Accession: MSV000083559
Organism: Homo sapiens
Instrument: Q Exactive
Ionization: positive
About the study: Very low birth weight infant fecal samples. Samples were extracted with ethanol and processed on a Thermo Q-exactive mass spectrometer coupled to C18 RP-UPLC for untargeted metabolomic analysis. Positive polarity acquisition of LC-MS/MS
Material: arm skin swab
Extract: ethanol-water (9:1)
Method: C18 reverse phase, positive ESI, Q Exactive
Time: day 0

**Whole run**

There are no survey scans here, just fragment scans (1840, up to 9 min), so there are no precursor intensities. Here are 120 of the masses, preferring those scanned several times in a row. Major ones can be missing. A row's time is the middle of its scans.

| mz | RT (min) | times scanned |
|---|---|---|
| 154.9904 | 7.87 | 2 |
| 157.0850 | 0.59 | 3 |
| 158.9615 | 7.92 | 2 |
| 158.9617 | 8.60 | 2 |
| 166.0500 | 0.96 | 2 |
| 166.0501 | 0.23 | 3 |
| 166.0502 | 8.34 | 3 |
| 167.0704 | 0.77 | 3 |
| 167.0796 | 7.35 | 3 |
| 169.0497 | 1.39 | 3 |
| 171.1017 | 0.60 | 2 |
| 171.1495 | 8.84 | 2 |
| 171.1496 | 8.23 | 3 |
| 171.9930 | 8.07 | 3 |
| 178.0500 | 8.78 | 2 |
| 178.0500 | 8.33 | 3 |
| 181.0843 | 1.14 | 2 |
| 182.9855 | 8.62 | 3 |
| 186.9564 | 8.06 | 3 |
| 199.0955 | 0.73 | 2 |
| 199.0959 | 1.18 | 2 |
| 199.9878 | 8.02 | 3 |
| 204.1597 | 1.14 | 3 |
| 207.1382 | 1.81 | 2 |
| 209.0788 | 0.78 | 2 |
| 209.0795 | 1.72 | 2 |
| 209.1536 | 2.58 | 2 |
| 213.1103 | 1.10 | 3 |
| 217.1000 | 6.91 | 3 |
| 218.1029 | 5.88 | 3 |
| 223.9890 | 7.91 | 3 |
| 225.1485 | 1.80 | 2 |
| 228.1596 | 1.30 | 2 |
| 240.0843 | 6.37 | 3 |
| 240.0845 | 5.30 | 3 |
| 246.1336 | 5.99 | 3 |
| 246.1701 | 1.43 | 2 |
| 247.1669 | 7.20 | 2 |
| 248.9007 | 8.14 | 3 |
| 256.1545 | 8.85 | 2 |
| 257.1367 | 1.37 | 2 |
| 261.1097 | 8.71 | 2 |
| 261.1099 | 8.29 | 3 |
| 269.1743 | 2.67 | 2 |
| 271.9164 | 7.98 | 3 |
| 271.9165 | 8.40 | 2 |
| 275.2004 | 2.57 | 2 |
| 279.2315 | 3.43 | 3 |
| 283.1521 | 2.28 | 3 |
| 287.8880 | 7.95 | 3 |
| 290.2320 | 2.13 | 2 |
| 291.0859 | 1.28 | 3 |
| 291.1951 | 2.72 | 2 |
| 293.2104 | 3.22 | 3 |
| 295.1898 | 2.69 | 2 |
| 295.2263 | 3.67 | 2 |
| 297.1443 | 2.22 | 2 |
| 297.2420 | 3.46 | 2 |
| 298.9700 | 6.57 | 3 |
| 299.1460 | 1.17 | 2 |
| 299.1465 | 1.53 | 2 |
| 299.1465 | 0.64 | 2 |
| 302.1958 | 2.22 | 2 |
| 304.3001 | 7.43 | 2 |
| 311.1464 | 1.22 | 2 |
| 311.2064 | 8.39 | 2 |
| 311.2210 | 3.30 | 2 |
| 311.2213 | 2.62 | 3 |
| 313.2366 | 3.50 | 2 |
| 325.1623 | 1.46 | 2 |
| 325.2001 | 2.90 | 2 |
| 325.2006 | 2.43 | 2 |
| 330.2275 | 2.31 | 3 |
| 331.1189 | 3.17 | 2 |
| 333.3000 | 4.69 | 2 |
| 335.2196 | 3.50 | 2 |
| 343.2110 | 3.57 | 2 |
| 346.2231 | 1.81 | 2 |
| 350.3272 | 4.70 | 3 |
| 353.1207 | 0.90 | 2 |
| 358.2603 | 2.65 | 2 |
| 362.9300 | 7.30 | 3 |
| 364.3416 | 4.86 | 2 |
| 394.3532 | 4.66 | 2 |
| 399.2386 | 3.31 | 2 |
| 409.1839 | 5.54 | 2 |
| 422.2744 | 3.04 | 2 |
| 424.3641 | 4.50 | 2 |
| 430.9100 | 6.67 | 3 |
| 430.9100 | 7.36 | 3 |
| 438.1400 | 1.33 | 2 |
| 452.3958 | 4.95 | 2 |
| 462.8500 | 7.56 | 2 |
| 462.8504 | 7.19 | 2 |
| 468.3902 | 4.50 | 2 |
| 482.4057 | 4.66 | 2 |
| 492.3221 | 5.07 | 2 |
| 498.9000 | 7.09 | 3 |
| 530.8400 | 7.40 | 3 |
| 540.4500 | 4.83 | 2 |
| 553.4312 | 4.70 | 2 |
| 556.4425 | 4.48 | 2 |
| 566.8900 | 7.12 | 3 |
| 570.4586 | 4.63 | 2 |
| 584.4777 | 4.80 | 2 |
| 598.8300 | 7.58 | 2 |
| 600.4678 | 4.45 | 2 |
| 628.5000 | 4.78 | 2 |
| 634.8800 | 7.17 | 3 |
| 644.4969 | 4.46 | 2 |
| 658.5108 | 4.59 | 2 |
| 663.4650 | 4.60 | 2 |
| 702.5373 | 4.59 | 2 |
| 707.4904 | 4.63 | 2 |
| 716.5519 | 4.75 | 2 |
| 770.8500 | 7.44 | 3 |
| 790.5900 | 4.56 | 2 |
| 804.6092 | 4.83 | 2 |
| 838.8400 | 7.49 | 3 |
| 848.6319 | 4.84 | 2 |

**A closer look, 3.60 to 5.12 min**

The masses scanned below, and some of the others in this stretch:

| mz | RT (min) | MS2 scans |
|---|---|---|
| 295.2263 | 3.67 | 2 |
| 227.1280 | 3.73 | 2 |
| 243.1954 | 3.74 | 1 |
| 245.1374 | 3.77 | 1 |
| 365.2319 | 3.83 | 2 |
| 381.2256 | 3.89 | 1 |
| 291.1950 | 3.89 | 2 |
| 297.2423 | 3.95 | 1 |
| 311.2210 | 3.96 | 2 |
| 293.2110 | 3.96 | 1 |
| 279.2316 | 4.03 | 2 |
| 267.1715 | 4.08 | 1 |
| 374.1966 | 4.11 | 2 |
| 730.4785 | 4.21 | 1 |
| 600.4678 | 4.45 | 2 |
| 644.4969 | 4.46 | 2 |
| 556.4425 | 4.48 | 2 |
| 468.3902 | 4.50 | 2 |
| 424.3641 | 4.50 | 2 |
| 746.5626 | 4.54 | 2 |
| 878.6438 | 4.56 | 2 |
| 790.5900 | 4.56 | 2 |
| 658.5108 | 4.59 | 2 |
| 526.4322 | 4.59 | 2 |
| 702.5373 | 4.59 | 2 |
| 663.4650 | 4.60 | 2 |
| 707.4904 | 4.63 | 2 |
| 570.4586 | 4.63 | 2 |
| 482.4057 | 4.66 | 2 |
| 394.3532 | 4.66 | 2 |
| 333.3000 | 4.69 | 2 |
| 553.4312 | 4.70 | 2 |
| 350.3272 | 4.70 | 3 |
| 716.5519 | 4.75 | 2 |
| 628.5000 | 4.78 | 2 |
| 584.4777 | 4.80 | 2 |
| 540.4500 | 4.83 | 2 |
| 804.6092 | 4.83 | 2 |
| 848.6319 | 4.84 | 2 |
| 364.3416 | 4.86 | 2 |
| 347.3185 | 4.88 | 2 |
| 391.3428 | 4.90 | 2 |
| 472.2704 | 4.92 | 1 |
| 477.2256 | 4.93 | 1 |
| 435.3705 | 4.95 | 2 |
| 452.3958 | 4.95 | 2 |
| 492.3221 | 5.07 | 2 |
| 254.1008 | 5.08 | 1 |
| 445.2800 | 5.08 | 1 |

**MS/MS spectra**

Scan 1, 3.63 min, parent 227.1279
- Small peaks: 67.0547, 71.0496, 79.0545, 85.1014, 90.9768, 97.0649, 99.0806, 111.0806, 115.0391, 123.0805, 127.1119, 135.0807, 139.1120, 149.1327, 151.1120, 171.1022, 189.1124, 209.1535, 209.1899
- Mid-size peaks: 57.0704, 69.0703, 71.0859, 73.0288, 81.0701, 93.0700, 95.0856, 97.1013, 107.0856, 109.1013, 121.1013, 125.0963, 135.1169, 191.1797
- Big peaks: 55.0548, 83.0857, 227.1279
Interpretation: Ion formula C12H19O4+; adduct and structure open.
Fragment ions:
- 227.1279 = C12H19O4+ (precursor)
- 189.1124 = C9H17O4+
- 171.1022 = C9H15O3+
- 151.1120 = C10H15O+
- 149.1327 = C11H17+
- 139.1120 = C9H15O+
- 135.1169 = C10H15+
- 135.0807 = C9H11O+
- 127.1119 = C8H15O+
- 125.0963 = C8H13O+
- 123.0805 = C8H11O+
- 121.1013 = C9H13+
- 115.0391 = C5H7O3+
- 111.0806 = C7H11O+
- 109.1013 = C8H13+
- 107.0856 = C8H11+
- 99.0806 = C6H11O+
- 97.1013 = C7H13+
- 97.0649 = C6H9O+
- 95.0856 = C7H11+
- 93.0700 = C7H9+
- 85.1014 = C6H13+
- 83.0857 = C6H11+
- 81.0701 = C6H9+
- 79.0545 = C6H7+
- 73.0288 = C3H5O2+
- 71.0859 = C5H11+
- 71.0496 = C4H7O+
- 69.0703 = C5H9+
- 67.0547 = C5H7+
- 57.0704 = C4H9+
- 55.0548 = C4H7+

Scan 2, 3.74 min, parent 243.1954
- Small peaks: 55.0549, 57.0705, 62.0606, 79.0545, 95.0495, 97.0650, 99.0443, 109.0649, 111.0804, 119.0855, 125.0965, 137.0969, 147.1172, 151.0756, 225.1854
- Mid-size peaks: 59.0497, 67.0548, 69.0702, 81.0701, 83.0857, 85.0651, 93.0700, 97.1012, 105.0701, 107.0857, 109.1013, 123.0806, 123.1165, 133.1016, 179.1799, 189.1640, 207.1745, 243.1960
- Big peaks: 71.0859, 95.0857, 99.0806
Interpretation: C14H27O3+; most likely C14H26O3 as [M+H]+. No structure assigned.
Fragment ions:
- 243.1960 = C14H27O3+ (precursor)
- 225.1854 = C14H25O2+
- 207.1745 = C14H23O+
- 189.1640 = C14H21+
- 179.1799 = C13H23+
- 147.1172 = C11H15+
- 133.1016 = C10H13+
- 125.0965 = C8H13O+
- 123.1165 = C9H15+
- 123.0806 = C8H11O+
- 119.0855 = C9H11+
- 111.0804 = C7H11O+
- 109.1013 = C8H13+
- 109.0649 = C7H9O+
- 107.0857 = C8H11+
- 105.0701 = C8H9+
- 99.0806 = C6H11O+
- 99.0443 = C5H7O2+
- 97.1012 = C7H13+
- 97.0650 = C6H9O+
- 95.0857 = C7H11+
- 95.0495 = C6H7O+
- 93.0700 = C7H9+
- 85.0651 = C5H9O+
- 83.0857 = C6H11+
- 81.0701 = C6H9+
- 79.0545 = C6H7+
- 71.0859 = C5H11+
- 69.0702 = C5H9+
- 67.0548 = C5H7+
- 59.0497 = C3H7O+
- 57.0705 = C4H9+
- 55.0549 = C4H7+
Structure candidates for C14H26O3 [M+H]+, most likely first:
- 9-oxotetradecanoic acid, CCCCCC(=O)CCCCCCCC(=O)O: 0.41
- none of these: 0.59

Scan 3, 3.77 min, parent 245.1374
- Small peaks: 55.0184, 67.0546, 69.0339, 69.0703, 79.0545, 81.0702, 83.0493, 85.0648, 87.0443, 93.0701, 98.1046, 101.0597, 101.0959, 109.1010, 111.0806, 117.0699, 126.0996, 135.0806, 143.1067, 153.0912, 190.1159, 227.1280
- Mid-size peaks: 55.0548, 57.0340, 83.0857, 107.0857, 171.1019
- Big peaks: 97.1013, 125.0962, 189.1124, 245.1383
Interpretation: Ion formula C12H21O5+; adduct and structure open.
Fragment ions:
- 245.1383 = C12H21O5+ (precursor)
- 227.1280 = C12H19O4+
- 189.1124 = C9H17O4+
- 171.1019 = C9H15O3+
- 153.0912 = C9H13O2+
- 143.1067 = C8H15O2+
- 135.0806 = C9H11O+
- 125.0962 = C8H13O+
- 109.1010 = C8H13+
- 107.0857 = C8H11+
- 97.1013 = C7H13+
- 93.0701 = C7H9+
- 87.0443 = C4H7O2+
- 83.0857 = C6H11+
- 81.0702 = C6H9+
- 79.0545 = C6H7+
- 69.0703 = C5H9+
- 69.0339 = C4H5O+
- 67.0546 = C5H7+
- 57.0340 = C3H5O+
- 55.0548 = C4H7+

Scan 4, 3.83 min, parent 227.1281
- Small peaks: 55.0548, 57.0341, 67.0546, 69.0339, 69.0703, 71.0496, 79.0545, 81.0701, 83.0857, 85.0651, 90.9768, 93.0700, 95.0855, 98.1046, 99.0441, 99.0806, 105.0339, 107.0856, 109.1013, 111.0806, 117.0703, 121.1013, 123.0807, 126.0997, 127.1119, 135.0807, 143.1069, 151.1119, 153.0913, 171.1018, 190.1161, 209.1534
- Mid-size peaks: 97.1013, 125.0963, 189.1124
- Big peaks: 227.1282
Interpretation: Ion formula C12H19O4+; adduct and structure open. May be an in-source fragment.
Fragment ions:
- 227.1282 = C12H19O4+ (precursor)
- 189.1124 = C9H17O4+
- 171.1018 = C9H15O3+
- 153.0913 = C9H13O2+
- 151.1119 = C10H15O+
- 143.1069 = C8H15O2+
- 135.0807 = C9H11O+
- 127.1119 = C8H15O+
- 125.0963 = C8H13O+
- 123.0807 = C8H11O+
- 121.1013 = C9H13+
- 111.0806 = C7H11O+
- 109.1013 = C8H13+
- 107.0856 = C8H11+
- 105.0339 = C7H5O+
- 97.1013 = C7H13+
- 95.0855 = C7H11+
- 93.0700 = C7H9+
- 83.0857 = C6H11+
- 81.0701 = C6H9+
- 79.0545 = C6H7+
- 71.0496 = C4H7O+
- 69.0703 = C5H9+
- 69.0339 = C4H5O+
- 67.0546 = C5H7+
- 57.0341 = C3H5O+
- 55.0548 = C4H7+

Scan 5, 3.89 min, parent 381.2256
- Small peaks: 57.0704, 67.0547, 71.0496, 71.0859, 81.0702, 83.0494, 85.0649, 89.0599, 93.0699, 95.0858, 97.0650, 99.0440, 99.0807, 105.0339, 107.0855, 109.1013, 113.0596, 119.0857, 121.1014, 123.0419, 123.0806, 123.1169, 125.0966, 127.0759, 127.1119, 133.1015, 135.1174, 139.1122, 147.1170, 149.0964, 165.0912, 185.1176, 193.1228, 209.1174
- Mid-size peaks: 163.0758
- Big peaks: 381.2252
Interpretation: Ion formula C19H34NaO6+; adduct and structure open. This ion alone may not settle the call.
Fragment ions:
- 381.2252 = C19H34NaO6+ (precursor)
- 209.1174 = C12H17O3+
- 193.1228 = C12H17O2+
- 185.1176 = C10H17O3+
- 165.0912 = C10H13O2+
- 163.0758 = C10H11O2+
- 149.0964 = C10H13O+
- 147.1170 = C11H15+
- 139.1122 = C9H15O+
- 135.1174 = C10H15+
- 133.1015 = C10H13+
- 127.1119 = C8H15O+
- 127.0759 = C7H11O2+
- 125.0966 = C8H13O+
- 123.1169 = C9H15+
- 123.0806 = C8H11O+
- 123.0419 = C5H8NaO2+
- 121.1014 = C9H13+
- 119.0857 = C9H11+
- 113.0596 = C6H9O2+
- 109.1013 = C8H13+
- 107.0855 = C8H11+
- 105.0339 = C7H5O+
- 99.0807 = C6H11O+
- 99.0440 = C5H7O2+
- 97.0650 = C6H9O+
- 95.0858 = C7H11+
- 93.0699 = C7H9+
- 89.0599 = C4H9O2+
- 85.0649 = C5H9O+
- 83.0494 = C5H7O+
- 81.0702 = C6H9+
- 71.0859 = C5H11+
- 71.0496 = C4H7O+
- 67.0547 = C5H7+
- 57.0704 = C4H9+

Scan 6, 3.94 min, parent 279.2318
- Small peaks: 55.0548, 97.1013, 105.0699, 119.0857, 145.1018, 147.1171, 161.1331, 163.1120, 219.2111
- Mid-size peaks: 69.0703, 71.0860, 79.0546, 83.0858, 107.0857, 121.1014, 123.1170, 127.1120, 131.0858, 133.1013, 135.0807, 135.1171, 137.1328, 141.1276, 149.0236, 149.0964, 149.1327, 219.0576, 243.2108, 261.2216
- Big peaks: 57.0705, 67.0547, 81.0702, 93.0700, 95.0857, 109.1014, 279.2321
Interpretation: Ion formula C18H31O2+; adduct and structure open.
Fragment ions:
- 279.2321 = C18H31O2+ (precursor)
- 261.2216 = C18H29O+
- 243.2108 = C18H27+
- 219.2111 = C16H27+
- 163.1120 = C11H15O+
- 161.1331 = C12H17+
- 149.1327 = C11H17+
- 149.0964 = C10H13O+
- 147.1171 = C11H15+
- 145.1018 = C11H13+
- 141.1276 = C9H17O+
- 137.1328 = C10H17+
- 135.1171 = C10H15+
- 135.0807 = C9H11O+
- 133.1013 = C10H13+
- 131.0858 = C10H11+
- 127.1120 = C8H15O+
- 123.1170 = C9H15+
- 121.1014 = C9H13+
- 119.0857 = C9H11+
- 109.1014 = C8H13+
- 107.0857 = C8H11+
- 105.0699 = C8H9+
- 97.1013 = C7H13+
- 95.0857 = C7H11+
- 93.0700 = C7H9+
- 83.0858 = C6H11+
- 81.0702 = C6H9+
- 79.0546 = C6H7+
- 71.0860 = C5H11+
- 69.0703 = C5H9+
- 67.0547 = C5H7+
- 57.0705 = C4H9+
- 55.0548 = C4H7+

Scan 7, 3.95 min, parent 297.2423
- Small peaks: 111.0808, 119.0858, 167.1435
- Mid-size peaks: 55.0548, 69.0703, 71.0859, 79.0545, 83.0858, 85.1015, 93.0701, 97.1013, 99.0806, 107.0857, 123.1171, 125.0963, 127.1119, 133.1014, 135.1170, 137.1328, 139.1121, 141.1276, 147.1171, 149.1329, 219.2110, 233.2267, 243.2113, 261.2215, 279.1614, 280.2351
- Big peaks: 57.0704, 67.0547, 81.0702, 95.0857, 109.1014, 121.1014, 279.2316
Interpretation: Tentatively the lipid FA 18:1;O2 (C18H34O4, [M+H-H2O]+).
Fragment ions:
- 279.2316 = C18H31O2+
- 261.2215 = C18H29O+
- 243.2113 = C18H27+
- 233.2267 = C17H29+
- 219.2110 = C16H27+
- 167.1435 = C11H19O+
- 149.1329 = C11H17+
- 147.1171 = C11H15+
- 141.1276 = C9H17O+
- 139.1121 = C9H15O+
- 137.1328 = C10H17+
- 135.1170 = C10H15+
- 133.1014 = C10H13+
- 127.1119 = C8H15O+
- 125.0963 = C8H13O+
- 123.1171 = C9H15+
- 121.1014 = C9H13+
- 119.0858 = C9H11+
- 111.0808 = C7H11O+
- 109.1014 = C8H13+
- 107.0857 = C8H11+
- 99.0806 = C6H11O+
- 97.1013 = C7H13+
- 95.0857 = C7H11+
- 93.0701 = C7H9+
- 85.1015 = C6H13+
- 83.0858 = C6H11+
- 81.0702 = C6H9+
- 79.0545 = C6H7+
- 71.0859 = C5H11+
- 69.0703 = C5H9+
- 67.0547 = C5H7+
- 57.0704 = C4H9+
- 55.0548 = C4H7+

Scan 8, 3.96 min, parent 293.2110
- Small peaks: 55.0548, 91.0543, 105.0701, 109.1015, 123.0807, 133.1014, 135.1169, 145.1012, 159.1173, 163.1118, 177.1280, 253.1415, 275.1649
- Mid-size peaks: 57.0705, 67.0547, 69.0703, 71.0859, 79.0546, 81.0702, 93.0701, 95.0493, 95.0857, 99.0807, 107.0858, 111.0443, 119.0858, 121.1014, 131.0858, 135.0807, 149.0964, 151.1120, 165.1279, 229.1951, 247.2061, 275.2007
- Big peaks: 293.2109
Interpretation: Ion formula C18H29O3+; adduct and structure open.
Fragment ions:
- 293.2109 = C18H29O3+ (precursor)
- 275.2007 = C18H27O2+
- 247.2061 = C17H27O+
- 229.1951 = C17H25+
- 177.1280 = C12H17O+
- 165.1279 = C11H17O+
- 163.1118 = C11H15O+
- 159.1173 = C12H15+
- 151.1120 = C10H15O+
- 149.0964 = C10H13O+
- 145.1012 = C11H13+
- 135.1169 = C10H15+
- 135.0807 = C9H11O+
- 133.1014 = C10H13+
- 131.0858 = C10H11+
- 123.0807 = C8H11O+
- 121.1014 = C9H13+
- 119.0858 = C9H11+
- 111.0443 = C6H7O2+
- 109.1015 = C8H13+
- 107.0858 = C8H11+
- 105.0701 = C8H9+
- 99.0807 = C6H11O+
- 95.0857 = C7H11+
- 95.0493 = C6H7O+
- 93.0701 = C7H9+
- 91.0543 = C7H7+
- 81.0702 = C6H9+
- 79.0546 = C6H7+
- 71.0859 = C5H11+
- 69.0703 = C5H9+
- 67.0547 = C5H7+
- 57.0705 = C4H9+
- 55.0548 = C4H7+

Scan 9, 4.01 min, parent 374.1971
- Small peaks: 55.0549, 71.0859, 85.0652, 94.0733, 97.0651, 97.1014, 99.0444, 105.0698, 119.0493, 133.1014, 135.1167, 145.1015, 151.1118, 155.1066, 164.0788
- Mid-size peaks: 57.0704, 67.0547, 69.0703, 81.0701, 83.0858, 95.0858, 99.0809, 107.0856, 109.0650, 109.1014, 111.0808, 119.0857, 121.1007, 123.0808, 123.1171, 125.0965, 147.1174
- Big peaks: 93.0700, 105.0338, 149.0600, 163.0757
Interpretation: C21H28NO5+; most likely C21H24O5 as [M+NH4]+. No structure assigned.
Fragment ions:
- 163.0757 = C10H11O2+
- 155.1066 = C9H15O2+
- 151.1118 = C10H15O+
- 149.0600 = C9H9O2+
- 147.1174 = C11H15+
- 145.1015 = C11H13+
- 135.1167 = C10H15+
- 133.1014 = C10H13+
- 125.0965 = C8H13O+
- 123.1171 = C9H15+
- 123.0808 = C8H11O+
- 121.1007 = C9H13+
- 119.0857 = C9H11+
- 119.0493 = C8H7O+
- 111.0808 = C7H11O+
- 109.1014 = C8H13+
- 109.0650 = C7H9O+
- 107.0856 = C8H11+
- 105.0698 = C8H9+
- 105.0338 = C7H5O+
- 99.0809 = C6H11O+
- 99.0444 = C5H7O2+
- 97.1014 = C7H13+
- 97.0651 = C6H9O+
- 95.0858 = C7H11+
- 93.0700 = C7H9+
- 85.0652 = C5H9O+
- 83.0858 = C6H11+
- 81.0701 = C6H9+
- 71.0859 = C5H11+
- 69.0703 = C5H9+
- 67.0547 = C5H7+
- 57.0704 = C4H9+
- 55.0549 = C4H7+

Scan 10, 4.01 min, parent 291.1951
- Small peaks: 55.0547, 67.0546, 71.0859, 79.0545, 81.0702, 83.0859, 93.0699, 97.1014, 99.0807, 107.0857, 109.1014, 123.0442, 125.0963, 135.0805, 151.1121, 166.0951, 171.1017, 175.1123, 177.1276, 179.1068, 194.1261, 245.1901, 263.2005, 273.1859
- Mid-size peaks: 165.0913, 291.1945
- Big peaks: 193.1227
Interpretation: Ion formula C18H27O3+; adduct and structure open.
Fragment ions:
- 291.1945 = C18H27O3+ (precursor)
- 245.1901 = C17H25O+
- 193.1227 = C12H17O2+
- 165.0913 = C10H13O2+
- 109.1014 = C8H13+
- 107.0857 = C8H11+
- 99.0807 = C6H11O+
- 81.0702 = C6H9+
- 71.0859 = C5H11+
- 67.0546 = C5H7+

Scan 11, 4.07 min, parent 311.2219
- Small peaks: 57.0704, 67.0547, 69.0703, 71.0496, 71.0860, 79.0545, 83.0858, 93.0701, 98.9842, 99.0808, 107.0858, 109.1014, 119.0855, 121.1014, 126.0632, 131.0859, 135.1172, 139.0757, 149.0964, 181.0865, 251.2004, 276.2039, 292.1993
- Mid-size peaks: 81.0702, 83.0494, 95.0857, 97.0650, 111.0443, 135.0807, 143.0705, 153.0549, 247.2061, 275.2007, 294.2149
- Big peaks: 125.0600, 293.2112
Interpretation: Ion formula C18H31O4+; adduct and structure open.
Fragment ions:
- 293.2112 = C18H29O3+
- 275.2007 = C18H27O2+
- 251.2004 = C16H27O2+
- 247.2061 = C17H27O+
- 181.0865 = C10H13O3+
- 153.0549 = C8H9O3+
- 149.0964 = C10H13O+
- 143.0705 = C7H11O3+
- 139.0757 = C8H11O2+
- 135.1172 = C10H15+
- 135.0807 = C9H11O+
- 131.0859 = C10H11+
- 125.0600 = C7H9O2+
- 121.1014 = C9H13+
- 119.0855 = C9H11+
- 111.0443 = C6H7O2+
- 109.1014 = C8H13+
- 107.0858 = C8H11+
- 99.0808 = C6H11O+
- 97.0650 = C6H9O+
- 95.0857 = C7H11+
- 93.0701 = C7H9+
- 83.0858 = C6H11+
- 83.0494 = C5H7O+
- 81.0702 = C6H9+
- 79.0545 = C6H7+
- 71.0860 = C5H11+
- 71.0496 = C4H7O+
- 69.0703 = C5H9+
- 67.0547 = C5H7+
- 57.0704 = C4H9+

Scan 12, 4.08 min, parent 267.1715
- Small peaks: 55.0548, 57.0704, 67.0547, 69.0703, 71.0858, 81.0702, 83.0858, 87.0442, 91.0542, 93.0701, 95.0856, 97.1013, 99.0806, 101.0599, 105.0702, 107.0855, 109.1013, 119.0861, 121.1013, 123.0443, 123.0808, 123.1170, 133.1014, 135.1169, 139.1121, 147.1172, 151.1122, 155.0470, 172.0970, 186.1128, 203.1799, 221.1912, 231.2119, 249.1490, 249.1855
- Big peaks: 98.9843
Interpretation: C12H28O4P+; most likely C12H27O4P as [M+H]+. No structure assigned.
Fragment ions:
- 155.0470 = C4H12O4P+
- 147.1172 = C11H15+
- 133.1014 = C10H13+
- 123.1170 = C9H15+
- 121.1013 = C9H13+
- 119.0861 = C9H11+
- 109.1013 = C8H13+
- 99.0806 = C6H11O+
- 98.9843 = H4O4P+
- 97.1013 = C7H13+
- 95.0856 = C7H11+
- 93.0701 = C7H9+
- 83.0858 = C6H11+
- 81.0702 = C6H9+
- 71.0858 = C5H11+
- 69.0703 = C5H9+
- 67.0547 = C5H7+
- 57.0704 = C4H9+
Structure candidates for C12H27O4P [M+H]+, most likely first:
- Tributyl phosphate, CCCCOP(=O)(OCCCC)OCCCC: 0.44
- Triisobutyl phosphate, CC(C)COP(=O)(OCC(C)C)OCC(C)C: 0.08
- none of these: 0.48

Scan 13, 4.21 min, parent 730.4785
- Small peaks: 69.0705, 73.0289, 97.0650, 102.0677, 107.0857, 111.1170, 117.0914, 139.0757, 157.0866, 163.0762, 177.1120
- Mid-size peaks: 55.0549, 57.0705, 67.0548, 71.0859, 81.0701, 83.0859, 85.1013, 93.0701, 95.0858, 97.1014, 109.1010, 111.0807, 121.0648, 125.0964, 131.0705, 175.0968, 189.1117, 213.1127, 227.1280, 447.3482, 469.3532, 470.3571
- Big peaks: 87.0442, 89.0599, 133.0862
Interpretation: Small ions: 157.0866 C8H13O3+, 133.0862 C6H13O3+, 131.0705 C6H11O3+, 125.0964 C8H13O+, 117.0914 C6H13O2+, 111.1170 C8H15+, 111.0807 C7H11O+, 109.1010 C8H13+, 107.0857 C8H11+, 97.1014 C7H13+, 97.0650 C6H9O+, 95.0858 C7H11+, 93.0701 C7H9+, 89.0599 C4H9O2+, 87.0442 C4H7O2+, 85.1013 C6H13+, 83.0859 C6H11+, 81.0701 C6H9+, 73.0289 C3H5O2+, 71.0859 C5H11+, 69.0705 C5H9+, 67.0548 C5H7+, 57.0705 C4H9+, 55.0549 C4H7+. Often a marker: 133.0862 (polyethylene glycol unit), 89.0599 (polyethylene glycol unit); isomers are possible.

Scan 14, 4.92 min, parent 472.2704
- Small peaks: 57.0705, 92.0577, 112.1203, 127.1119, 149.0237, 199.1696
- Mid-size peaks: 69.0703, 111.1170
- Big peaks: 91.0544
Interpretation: [M+NH4]+ of C27H34O6; a weak lead is CC(C)C(=O)OCC(C)(C)C(OC(=O)c1ccccc1C(=O)OCc1ccccc1)C(C)C or something close to it. Class: Benzene and substituted derivatives.
Fragment ions:
- 199.1696 = C12H23O2+
- 111.1170 = C8H15+
- 91.0544 = C7H7+
- 69.0703 = C5H9+
- 57.0705 = C4H9+

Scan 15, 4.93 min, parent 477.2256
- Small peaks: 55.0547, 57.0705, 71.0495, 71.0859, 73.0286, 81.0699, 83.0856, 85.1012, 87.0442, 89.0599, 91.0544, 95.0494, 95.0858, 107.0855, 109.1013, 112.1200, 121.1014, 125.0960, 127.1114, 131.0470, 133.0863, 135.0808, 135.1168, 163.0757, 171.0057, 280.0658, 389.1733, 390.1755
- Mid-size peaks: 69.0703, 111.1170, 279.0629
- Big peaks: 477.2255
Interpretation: Comes out with scan 14, and the two masses fit one molecule, C27H34O6, as [M+NH4]+ there and [M+Na]+ here. The ion is then C27H34NaO6+.
Fragment ions:
- 477.2255 = C27H34NaO6+ (precursor)
- 279.0629 = C15H12NaO4+
- 111.1170 = C8H15+
- 109.1013 = C8H13+
- 95.0858 = C7H11+
- 91.0544 = C7H7+
- 71.0495 = C4H7O+
- 69.0703 = C5H9+
- 57.0705 = C4H9+
- 55.0547 = C4H7+
Structure candidates for C27H34O6 [M+Na]+, most likely first:
- CC(C)C(=O)OCC(C)(C)C(OC(=O)c1ccccc1C(=O)OCc1ccccc1)C(C)C: 0.52
- CCCC(=O)OCC(C)(C)C(OC(=O)c1ccccc1C(=O)OCc1ccccc1)C(C)C: 0.06
- none of these: 0.42

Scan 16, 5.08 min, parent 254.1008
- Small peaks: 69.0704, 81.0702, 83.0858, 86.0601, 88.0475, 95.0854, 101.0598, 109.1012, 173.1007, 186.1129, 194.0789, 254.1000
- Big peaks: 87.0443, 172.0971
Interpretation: [M+Na]+ of C10H17NO5; best candidate, uncertain: 2-[acetyl(2-acetyloxyethyl)amino]ethyl acetate, CC(=O)OCCN(CCOC(C)=O)C(C)=O. Class: Carboxylic acids and derivatives.
Fragment ions:
- 254.1000 = C10H17NNaO5+ (precursor)
- 194.0789 = C8H13NNaO3+
- 186.1129 = C9H16NO3+
- 172.0971 = C8H14NO3+
- 101.0598 = C5H9O2+
- 87.0443 = C4H7O2+
Structure candidates for C10H17NO5 [M+Na]+, most likely first:
- 2-[acetyl(2-acetyloxyethyl)amino]ethyl acetate, CC(=O)OCCN(CCOC(C)=O)C(C)=O: 0.65
- none of these: 0.35

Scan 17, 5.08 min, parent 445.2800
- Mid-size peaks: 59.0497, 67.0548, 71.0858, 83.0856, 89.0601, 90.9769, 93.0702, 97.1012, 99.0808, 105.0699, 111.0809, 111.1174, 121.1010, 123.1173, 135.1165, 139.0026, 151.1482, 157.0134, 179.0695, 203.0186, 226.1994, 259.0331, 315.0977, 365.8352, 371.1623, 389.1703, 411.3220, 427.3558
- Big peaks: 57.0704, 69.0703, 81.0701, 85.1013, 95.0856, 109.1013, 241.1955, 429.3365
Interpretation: Tentative composition C23H41O8+.
Fragment ions:
- 241.1955 = C18H25+
- 203.0186 = C7H7O7+
- 157.0134 = C6H5O5+
- 151.1482 = C11H19+
- 135.1165 = C10H15+
- 123.1173 = C9H15+
- 121.1010 = C9H13+
- 111.1174 = C8H15+
- 111.0809 = C7H11O+
- 109.1013 = C8H13+
- 105.0699 = C8H9+
- 99.0808 = C6H11O+
- 97.1012 = C7H13+
- 95.0856 = C7H11+
- 93.0702 = C7H9+
- 89.0601 = C4H9O2+
- 85.1013 = C6H13+
- 83.0856 = C6H11+
- 81.0701 = C6H9+
- 71.0858 = C5H11+
- 69.0703 = C5H9+
- 67.0548 = C5H7+
- 59.0497 = C3H7O+
- 57.0704 = C4H9+

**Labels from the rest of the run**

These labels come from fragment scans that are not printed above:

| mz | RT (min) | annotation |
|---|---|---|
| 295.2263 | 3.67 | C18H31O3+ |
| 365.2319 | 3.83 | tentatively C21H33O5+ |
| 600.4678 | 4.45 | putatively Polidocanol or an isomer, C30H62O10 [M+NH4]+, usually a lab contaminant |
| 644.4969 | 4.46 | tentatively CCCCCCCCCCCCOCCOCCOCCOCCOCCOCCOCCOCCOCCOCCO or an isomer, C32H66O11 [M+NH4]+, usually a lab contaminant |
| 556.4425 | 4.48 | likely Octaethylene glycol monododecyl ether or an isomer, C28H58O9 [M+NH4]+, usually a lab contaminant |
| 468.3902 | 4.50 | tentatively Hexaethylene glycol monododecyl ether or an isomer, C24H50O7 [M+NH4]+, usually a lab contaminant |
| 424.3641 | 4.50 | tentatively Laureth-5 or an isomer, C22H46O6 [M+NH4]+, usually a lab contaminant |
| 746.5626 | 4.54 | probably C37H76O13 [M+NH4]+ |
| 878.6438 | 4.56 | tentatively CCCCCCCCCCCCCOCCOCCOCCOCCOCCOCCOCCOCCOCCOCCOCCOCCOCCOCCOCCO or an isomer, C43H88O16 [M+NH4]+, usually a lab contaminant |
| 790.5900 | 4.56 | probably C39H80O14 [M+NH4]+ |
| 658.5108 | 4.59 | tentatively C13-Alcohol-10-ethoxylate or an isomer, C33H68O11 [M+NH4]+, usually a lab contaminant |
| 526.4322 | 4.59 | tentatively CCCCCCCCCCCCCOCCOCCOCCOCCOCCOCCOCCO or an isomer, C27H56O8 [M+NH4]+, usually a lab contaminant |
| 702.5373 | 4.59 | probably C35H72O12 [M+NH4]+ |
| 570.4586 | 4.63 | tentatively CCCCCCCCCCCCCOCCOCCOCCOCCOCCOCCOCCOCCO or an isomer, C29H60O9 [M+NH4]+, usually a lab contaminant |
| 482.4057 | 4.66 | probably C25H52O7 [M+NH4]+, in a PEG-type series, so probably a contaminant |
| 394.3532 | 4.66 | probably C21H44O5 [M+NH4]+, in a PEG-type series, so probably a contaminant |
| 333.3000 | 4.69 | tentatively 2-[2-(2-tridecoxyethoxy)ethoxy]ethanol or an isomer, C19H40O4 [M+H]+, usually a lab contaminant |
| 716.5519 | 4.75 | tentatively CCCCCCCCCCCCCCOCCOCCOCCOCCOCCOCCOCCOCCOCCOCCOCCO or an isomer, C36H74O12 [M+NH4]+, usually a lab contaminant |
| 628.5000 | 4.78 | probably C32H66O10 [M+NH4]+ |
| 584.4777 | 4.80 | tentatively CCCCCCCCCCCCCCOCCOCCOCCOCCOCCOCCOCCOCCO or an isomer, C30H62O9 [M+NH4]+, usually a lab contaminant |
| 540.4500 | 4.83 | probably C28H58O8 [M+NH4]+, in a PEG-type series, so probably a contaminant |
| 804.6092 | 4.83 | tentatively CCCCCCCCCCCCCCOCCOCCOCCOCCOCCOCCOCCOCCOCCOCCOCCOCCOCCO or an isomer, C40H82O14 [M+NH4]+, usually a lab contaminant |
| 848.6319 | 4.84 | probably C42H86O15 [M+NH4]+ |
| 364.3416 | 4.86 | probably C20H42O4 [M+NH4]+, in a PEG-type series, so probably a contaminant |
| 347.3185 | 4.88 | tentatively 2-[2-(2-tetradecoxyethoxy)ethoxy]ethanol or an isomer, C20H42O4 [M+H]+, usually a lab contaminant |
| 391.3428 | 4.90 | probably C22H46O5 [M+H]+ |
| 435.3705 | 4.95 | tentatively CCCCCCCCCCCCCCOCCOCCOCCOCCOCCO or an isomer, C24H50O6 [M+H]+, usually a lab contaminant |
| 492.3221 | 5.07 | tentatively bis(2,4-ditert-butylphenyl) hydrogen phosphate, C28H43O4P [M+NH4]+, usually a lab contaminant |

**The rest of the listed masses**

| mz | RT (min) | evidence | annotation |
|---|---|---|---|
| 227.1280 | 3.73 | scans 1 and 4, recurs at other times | C12H19O4+ (perhaps background, or a peak's tail) |
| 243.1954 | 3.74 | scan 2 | probably C14H26O3 [M+H]+ |
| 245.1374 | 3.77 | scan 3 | C12H21O5+ |
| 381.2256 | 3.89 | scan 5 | probably C19H34NaO6+ |
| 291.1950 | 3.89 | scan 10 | C18H27O3+ |
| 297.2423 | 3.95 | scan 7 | tentatively FA 18:1;O2, C18H34O4 [M+H-H2O]+ |
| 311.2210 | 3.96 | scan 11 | C18H31O4+ |
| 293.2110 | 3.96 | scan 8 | C18H29O3+ |
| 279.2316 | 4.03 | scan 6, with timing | probably [M+H-2H2O]+ of the molecule that gives 297.2423 (tentatively FA 18:1;O2) |
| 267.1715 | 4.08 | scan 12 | probably C12H27O4P [M+H]+ |
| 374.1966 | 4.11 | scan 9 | probably C21H24O5 [M+NH4]+ |
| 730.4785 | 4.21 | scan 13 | not assigned |
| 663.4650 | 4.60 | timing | probably [M+Na]+ of the molecule that gives 658.5108 (tentatively C13-Alcohol-10-ethoxylate or an isomer), usually a lab contaminant |
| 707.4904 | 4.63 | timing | probably [M+Na]+ of the molecule that gives 702.5373 (C35H72O12) |
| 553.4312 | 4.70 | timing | probably [M+H]+ of the molecule that gives 570.4586 (tentatively CCCCCCCCCCCCCOCCOCCOCCOCCOCCOCCOCCOCCO or an isomer), usually a lab contaminant |
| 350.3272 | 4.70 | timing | probably [M+NH4]+ of the molecule that gives 333.3000 (tentatively 2-[2-(2-tridecoxyethoxy)ethoxy]ethanol or an isomer), usually a lab contaminant |
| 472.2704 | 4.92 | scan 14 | tentatively CC(C)C(=O)OCC(C)(C)C(OC(=O)c1ccccc1C(=O)OCc1ccccc1)C(C)C or an isomer, C27H34O6 [M+NH4]+, usually a lab contaminant |
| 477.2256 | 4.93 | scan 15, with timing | probably [M+Na]+ of the molecule that gives 472.2704 (C27H34O6), usually a lab contaminant |
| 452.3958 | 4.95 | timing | probably [M+NH4]+ of the molecule that gives 435.3705 (tentatively CCCCCCCCCCCCCCOCCOCCOCCOCCOCCO or an isomer), usually a lab contaminant |
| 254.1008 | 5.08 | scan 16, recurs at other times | tentatively 2-[acetyl(2-acetyloxyethyl)amino]ethyl acetate, C10H17NO5 [M+Na]+, usually a lab contaminant (perhaps background, or a peak's tail) |
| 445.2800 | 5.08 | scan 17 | tentatively C23H41O8+ |

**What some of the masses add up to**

- At 3.95 min, 2 masses probably come from one molecule, tentatively FA 18:1;O2 (C18H34O4): 297.2423 [M+H-H2O]+ and 279.2316 [M+H-2H2O]+.
- At 4.59 min, 2 masses probably come from one molecule, tentatively C13-Alcohol-10-ethoxylate or an isomer (C33H68O11), usually a lab contaminant: 658.5108 [M+NH4]+ and 663.4650 [M+Na]+.
- At 4.59 min, 2 masses probably come from one molecule, C35H72O12: 702.5373 [M+NH4]+ and 707.4904 [M+Na]+.
- At 4.63 min, 2 masses probably come from one molecule, tentatively CCCCCCCCCCCCCOCCOCCOCCOCCOCCOCCOCCOCCO or an isomer (C29H60O9), usually a lab contaminant: 570.4586 [M+NH4]+ and 553.4312 [M+H]+.
- At 4.69 min, 2 masses probably come from one molecule, tentatively 2-[2-(2-tridecoxyethoxy)ethoxy]ethanol or an isomer (C19H40O4), usually a lab contaminant: 333.3000 [M+H]+ and 350.3272 [M+NH4]+.
- At 4.92 min, 2 masses probably come from one molecule, tentatively CC(C)C(=O)OCC(C)(C)C(OC(=O)c1ccccc1C(=O)OCc1ccccc1)C(C)C or an isomer (C27H34O6), usually a lab contaminant: 472.2704 [M+NH4]+ and 477.2256 [M+Na]+.
- At 4.95 min, 2 masses probably come from one molecule, tentatively CCCCCCCCCCCCCCOCCOCCOCCOCCOCCO or an isomer (C24H50O6), usually a lab contaminant: 435.3705 [M+H]+ and 452.3958 [M+NH4]+.